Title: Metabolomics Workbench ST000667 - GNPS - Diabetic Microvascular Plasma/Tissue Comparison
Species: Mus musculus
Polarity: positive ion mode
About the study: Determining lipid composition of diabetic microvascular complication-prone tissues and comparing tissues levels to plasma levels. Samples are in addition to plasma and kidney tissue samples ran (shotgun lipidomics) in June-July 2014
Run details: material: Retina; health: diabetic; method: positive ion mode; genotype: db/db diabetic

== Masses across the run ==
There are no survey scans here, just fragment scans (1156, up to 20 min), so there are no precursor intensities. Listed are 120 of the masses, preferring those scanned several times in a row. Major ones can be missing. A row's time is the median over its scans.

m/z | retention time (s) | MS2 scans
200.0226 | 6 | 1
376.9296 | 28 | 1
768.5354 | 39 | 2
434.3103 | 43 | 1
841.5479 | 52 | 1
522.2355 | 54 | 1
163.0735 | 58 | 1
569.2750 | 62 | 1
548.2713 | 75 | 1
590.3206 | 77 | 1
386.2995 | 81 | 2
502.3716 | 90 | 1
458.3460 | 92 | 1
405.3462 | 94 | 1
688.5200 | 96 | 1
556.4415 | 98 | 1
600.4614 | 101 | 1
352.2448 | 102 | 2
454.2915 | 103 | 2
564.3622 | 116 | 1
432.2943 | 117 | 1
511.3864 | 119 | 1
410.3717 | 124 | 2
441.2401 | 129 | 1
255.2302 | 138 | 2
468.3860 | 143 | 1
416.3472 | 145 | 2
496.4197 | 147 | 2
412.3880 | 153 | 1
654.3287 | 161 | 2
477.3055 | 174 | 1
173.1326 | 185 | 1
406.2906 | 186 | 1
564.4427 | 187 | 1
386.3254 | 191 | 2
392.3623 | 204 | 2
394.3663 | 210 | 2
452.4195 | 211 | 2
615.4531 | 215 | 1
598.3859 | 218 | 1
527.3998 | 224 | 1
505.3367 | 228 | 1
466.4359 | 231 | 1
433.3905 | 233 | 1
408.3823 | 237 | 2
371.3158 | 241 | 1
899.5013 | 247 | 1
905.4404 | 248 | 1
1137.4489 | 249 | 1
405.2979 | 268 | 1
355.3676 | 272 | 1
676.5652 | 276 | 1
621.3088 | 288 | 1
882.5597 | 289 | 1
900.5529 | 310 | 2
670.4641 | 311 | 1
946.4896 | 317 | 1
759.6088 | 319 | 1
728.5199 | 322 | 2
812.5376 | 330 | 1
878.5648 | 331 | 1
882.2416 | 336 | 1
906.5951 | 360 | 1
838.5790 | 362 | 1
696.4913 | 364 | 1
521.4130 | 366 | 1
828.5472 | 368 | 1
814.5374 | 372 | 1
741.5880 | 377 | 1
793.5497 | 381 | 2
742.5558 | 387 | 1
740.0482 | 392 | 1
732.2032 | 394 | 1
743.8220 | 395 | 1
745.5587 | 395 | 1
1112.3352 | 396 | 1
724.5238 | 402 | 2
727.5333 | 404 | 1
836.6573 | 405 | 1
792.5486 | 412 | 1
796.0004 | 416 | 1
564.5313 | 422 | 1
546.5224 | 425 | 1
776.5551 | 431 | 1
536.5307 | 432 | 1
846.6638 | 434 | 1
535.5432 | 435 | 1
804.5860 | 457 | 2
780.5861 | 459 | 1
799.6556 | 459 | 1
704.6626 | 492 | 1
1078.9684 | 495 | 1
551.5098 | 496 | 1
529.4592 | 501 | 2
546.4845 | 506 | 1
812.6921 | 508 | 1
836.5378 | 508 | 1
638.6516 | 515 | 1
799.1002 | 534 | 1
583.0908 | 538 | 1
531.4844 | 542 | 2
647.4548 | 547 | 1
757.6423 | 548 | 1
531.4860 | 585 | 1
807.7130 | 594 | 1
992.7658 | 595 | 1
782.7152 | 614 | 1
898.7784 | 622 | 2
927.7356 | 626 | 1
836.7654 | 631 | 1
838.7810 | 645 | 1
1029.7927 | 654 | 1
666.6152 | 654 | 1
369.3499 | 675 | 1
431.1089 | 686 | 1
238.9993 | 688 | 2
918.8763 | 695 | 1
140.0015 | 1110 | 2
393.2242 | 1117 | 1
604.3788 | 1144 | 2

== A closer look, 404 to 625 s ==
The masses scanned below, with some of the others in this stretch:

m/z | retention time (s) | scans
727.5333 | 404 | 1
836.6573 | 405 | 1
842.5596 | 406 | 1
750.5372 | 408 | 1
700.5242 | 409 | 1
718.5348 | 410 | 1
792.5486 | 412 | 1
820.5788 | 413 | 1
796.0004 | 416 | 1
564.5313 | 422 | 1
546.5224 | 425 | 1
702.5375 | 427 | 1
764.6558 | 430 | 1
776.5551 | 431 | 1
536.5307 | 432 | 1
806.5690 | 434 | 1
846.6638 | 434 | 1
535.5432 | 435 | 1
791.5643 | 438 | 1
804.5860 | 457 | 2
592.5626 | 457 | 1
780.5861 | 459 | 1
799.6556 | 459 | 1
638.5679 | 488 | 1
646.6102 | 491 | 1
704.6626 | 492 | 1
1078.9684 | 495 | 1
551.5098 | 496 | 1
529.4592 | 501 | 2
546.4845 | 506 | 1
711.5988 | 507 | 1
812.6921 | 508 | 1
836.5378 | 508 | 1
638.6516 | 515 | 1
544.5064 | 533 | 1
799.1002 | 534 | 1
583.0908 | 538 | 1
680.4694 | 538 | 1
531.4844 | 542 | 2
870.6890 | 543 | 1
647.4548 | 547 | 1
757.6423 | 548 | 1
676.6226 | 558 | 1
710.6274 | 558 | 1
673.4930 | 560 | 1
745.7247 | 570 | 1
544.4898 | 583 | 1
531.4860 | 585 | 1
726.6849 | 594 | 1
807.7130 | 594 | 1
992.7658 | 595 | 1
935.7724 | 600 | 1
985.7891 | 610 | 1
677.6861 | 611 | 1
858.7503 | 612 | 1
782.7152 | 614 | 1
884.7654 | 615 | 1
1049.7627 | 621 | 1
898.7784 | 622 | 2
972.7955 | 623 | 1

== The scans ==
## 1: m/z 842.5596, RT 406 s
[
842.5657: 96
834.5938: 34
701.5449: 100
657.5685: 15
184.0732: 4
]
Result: Level 3: PE 44:9 | C49H80NO8P | [M+H]+.

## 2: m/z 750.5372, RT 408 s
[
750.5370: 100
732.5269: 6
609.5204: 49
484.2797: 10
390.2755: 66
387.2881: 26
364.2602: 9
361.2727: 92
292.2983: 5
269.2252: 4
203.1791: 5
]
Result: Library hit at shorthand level: PE O-38:6 | C43H76NO7P | [M+H]+. Compound class: ether phosphatidylethanolamine.
Fragment ions:
  m/z 203.1791 C15H23+
  m/z 269.2252 C20H29+
  m/z 292.2983 C20H38N+
  m/z 361.2727 C23H37O3+
  m/z 364.2602 C18H39NO4P+
  m/z 387.2881 C25H39O3+
  m/z 390.2755 C20H41NO4P+
  m/z 484.2797 C25H43NO6P+
  m/z 750.5370 C43H77NO7P+ (precursor)

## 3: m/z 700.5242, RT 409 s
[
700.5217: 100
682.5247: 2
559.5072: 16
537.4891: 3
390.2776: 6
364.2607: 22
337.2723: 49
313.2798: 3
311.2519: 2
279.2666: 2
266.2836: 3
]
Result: Tentative: PE O-34:3 (C39H74NO7P, [M+H]+). Sum composition; the individual chains are not resolved. Belongs to ether phosphatidylethanolamine.
Fragment ions:
  m/z 266.2836 C18H36N+
  m/z 279.2666 C19H35O+
  m/z 337.2723 C21H37O3+
  m/z 364.2607 C18H39NO4P+
  m/z 559.5072 C37H67O3+
  m/z 700.5217 C39H75NO7P+ (precursor)

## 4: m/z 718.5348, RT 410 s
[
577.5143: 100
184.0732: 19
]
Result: Ion formula C39H77NO8P+; adduct and structure open. (p = 1.00). Class: Glycerophospholipids.
Fragment ions:
  m/z 184.0732 C5H15NO4P+

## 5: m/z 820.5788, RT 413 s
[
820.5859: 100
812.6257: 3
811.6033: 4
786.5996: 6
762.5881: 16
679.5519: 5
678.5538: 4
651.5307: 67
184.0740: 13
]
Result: Ion formula C47H83NO8P+; adduct and structure open. (p = 0.98). Class: Glycerophospholipids.
Fragment ions:
  m/z 184.0740 C5H15NO4P+
  m/z 820.5859 C47H83NO8P+ (precursor)

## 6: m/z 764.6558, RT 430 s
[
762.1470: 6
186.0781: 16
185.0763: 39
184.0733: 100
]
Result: Tentatively the lipid SM 37:0;O2 (C42H87N2O6P, [M+NH4]+). (p = 0.61).
Fragment ions:
  m/z 184.0733 C5H15NO4P+

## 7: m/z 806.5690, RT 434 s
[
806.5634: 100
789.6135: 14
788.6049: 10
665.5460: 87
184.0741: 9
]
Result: Ion formula C46H81NO8P+; adduct and structure open.

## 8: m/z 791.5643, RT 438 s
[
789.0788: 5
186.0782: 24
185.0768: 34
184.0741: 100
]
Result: Ion formula probably C43H81N2NaO7P+. Another ion of the same compound would help confirm this. (p = 0.58)

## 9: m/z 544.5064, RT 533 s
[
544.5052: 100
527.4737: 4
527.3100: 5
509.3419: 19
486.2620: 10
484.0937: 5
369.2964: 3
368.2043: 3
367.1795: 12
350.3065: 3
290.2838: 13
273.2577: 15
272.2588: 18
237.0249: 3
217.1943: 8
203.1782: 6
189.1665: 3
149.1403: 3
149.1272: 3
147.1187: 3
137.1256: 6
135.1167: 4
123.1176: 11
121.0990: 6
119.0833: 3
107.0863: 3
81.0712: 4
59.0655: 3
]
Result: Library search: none. No confident formula. Low-mass fragments fit 149.1403 C5H17N4O+, 135.1167 C10H15+, 123.1176 C9H15+, 107.0863 C8H11+.

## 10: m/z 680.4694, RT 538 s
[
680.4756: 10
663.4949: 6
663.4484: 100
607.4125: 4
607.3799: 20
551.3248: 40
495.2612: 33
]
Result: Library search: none. Ranked ion formulas (unconfirmed): C38H66NO9+ 0.25. Mass differences fit NH3 to 663.4484.

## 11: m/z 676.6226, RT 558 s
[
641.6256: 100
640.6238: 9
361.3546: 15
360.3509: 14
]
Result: Likely inorganic or metal-containing ion. (p = 0.80)

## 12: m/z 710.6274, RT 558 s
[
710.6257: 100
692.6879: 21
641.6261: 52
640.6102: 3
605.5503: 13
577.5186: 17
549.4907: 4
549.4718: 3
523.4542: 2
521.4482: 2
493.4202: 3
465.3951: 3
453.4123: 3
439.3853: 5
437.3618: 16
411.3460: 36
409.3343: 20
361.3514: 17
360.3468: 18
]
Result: Ion formula probably C43H84NO6+. (p = 0.87). Class: Glycerolipids.
Fragment ions:
  m/z 360.3468 C21H46NO3+
  m/z 409.3343 C25H45O4+
  m/z 411.3460 C25H47O4+
  m/z 437.3618 C27H49O4+
  m/z 465.3951 C29H53O4+
  m/z 549.4907 C35H65O4+
  m/z 577.5186 C37H69O4+
  m/z 605.5503 C39H73O4+
  m/z 710.6257 C43H84NO6+ (precursor)

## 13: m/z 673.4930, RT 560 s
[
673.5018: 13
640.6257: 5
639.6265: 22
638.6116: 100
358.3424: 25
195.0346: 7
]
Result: Likely inorganic or metal-containing ion. (p = 0.80)

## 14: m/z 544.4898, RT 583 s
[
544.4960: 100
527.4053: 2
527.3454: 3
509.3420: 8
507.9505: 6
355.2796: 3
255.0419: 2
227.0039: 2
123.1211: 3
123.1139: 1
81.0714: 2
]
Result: Ion formula probably C32H66NO5+.

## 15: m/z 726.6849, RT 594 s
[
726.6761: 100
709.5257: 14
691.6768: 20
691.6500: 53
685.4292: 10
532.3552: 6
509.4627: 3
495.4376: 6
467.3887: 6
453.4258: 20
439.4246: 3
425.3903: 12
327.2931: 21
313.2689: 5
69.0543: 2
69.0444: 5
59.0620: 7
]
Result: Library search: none. No confident formula. Mass differences fit H2O + NH3 to 691.6500. Low-mass fragments fit 69.0444 C3H5N2+.

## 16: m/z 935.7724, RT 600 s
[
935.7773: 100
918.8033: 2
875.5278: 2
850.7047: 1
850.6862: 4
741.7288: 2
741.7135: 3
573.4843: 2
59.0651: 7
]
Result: Ion formula probably C59H103N2O6+. Another ion of the same compound would help confirm this. (p = 0.71).
Fragment ions:
  m/z 850.6862 C54H92NO6+ (C5H11N lost)
  m/z 850.7047 C58H92NO3+
  m/z 935.7773 C59H103N2O6+ (precursor)

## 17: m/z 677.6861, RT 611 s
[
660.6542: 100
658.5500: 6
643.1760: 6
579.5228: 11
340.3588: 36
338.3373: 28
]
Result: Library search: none. Ranked ion formulas (unconfirmed): C44H89N2O2+ 0.16.

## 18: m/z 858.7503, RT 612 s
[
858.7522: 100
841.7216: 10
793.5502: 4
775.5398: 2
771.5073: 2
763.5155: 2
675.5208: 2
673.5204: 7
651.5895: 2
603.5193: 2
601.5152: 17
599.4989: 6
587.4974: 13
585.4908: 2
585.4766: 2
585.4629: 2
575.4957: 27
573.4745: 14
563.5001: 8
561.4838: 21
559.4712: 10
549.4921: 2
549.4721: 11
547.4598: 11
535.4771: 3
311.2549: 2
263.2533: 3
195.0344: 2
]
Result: Ion formula C54H100NO6+; adduct and structure open. (p = 0.98). Class: Glycerolipids.
Fragment ions:
  m/z 547.4598 C34H61NO4+•
  m/z 549.4721 C34H63NO4+•
  m/z 559.4712 C36H63O4+
  m/z 561.4838 C36H65O4+
  m/z 563.5001 C36H67O4+
  m/z 573.4745 C36H63NO4+•
  m/z 585.4908 C38H65O4+
  m/z 601.5152 C39H69O4+
  m/z 651.5895 C41H79O5+
  m/z 858.7522 C54H100NO6+ (precursor)

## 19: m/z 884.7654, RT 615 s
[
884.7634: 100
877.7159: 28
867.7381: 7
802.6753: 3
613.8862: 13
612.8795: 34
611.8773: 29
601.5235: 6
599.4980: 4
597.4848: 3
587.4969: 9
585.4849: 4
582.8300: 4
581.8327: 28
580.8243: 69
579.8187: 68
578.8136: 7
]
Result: Ion formula probably C56H102NO6+.

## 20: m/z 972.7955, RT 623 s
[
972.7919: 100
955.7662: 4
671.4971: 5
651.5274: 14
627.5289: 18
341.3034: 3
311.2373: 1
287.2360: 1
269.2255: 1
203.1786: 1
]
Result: Ion formula probably C61H107NNaO6+. Another ion of the same compound would help confirm this. (p = 0.82).
Fragment ions:
  m/z 203.1786 C15H23+
  m/z 311.2373 C22H31O+
  m/z 341.3034 C21H41O3+
  m/z 627.5289 C39H72NaO4+
  m/z 671.4971 C43H68NaO4+
  m/z 955.7662 C61H104NaO6+ (NH3 lost)
  m/z 972.7919 C61H107NNaO6+ (precursor)

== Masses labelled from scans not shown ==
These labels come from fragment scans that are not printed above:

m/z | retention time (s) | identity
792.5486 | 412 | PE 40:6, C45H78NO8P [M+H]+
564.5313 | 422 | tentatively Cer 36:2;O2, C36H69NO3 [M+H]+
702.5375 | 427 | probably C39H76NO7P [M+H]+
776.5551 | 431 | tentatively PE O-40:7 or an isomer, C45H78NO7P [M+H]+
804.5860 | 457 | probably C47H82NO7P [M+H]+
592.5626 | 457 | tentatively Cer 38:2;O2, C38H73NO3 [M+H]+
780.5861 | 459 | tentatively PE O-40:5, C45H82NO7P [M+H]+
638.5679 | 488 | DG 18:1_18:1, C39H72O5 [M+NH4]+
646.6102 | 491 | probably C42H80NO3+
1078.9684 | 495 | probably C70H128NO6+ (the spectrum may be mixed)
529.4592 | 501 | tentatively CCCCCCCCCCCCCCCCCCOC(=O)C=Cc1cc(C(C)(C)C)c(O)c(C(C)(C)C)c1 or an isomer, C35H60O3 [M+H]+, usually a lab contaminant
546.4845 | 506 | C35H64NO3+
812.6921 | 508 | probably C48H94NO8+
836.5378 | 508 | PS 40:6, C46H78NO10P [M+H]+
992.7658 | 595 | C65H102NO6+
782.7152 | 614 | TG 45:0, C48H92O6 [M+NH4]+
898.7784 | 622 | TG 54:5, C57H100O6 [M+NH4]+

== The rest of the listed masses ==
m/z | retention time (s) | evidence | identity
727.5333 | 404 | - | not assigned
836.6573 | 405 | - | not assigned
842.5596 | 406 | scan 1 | PE 44:9, C49H80NO8P [M+H]+
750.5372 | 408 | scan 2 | putatively PE O-38:6, C43H76NO7P [M+H]+
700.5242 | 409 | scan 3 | tentatively PE O-34:3 or an isomer, C39H74NO7P [M+H]+
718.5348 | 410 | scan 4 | C39H77NO8P+
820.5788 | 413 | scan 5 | C47H83NO8P+
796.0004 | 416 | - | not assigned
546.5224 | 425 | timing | probably [M+H-H2O]+ of the molecule that gives 564.5313 (tentatively Cer 36:2;O2)
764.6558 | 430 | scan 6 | tentatively SM 37:0;O2, C42H87N2O6P [M+NH4]+
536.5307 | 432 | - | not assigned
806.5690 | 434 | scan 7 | probably C46H81NO8P+
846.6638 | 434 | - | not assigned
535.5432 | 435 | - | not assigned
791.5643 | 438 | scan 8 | tentatively C43H81N2NaO7P+
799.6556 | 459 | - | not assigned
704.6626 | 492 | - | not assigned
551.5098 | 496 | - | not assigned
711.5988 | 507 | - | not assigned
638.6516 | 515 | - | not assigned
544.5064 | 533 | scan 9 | not assigned
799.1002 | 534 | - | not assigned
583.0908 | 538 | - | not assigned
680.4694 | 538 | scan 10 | not assigned
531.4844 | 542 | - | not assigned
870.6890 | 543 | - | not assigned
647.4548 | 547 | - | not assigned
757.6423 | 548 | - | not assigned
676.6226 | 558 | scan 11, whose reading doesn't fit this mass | not assigned
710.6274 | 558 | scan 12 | tentatively C43H84NO6+
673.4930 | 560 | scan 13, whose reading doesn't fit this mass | not assigned
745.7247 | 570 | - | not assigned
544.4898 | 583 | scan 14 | tentatively C32H66NO5+
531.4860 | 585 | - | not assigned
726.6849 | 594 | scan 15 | not assigned
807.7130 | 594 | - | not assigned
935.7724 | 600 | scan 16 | tentatively C59H103N2O6+
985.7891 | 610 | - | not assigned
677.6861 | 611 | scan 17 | not assigned
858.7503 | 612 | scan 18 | C54H100NO6+
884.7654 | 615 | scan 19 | tentatively C56H102NO6+
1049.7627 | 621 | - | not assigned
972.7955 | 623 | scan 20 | tentatively C61H107NNaO6+

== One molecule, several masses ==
- At 422 s, 2 masses probably come from one molecule, tentatively Cer 36:2;O2 (C36H69NO3): 564.5313 [M+H]+ and 546.5224 [M+H-H2O]+.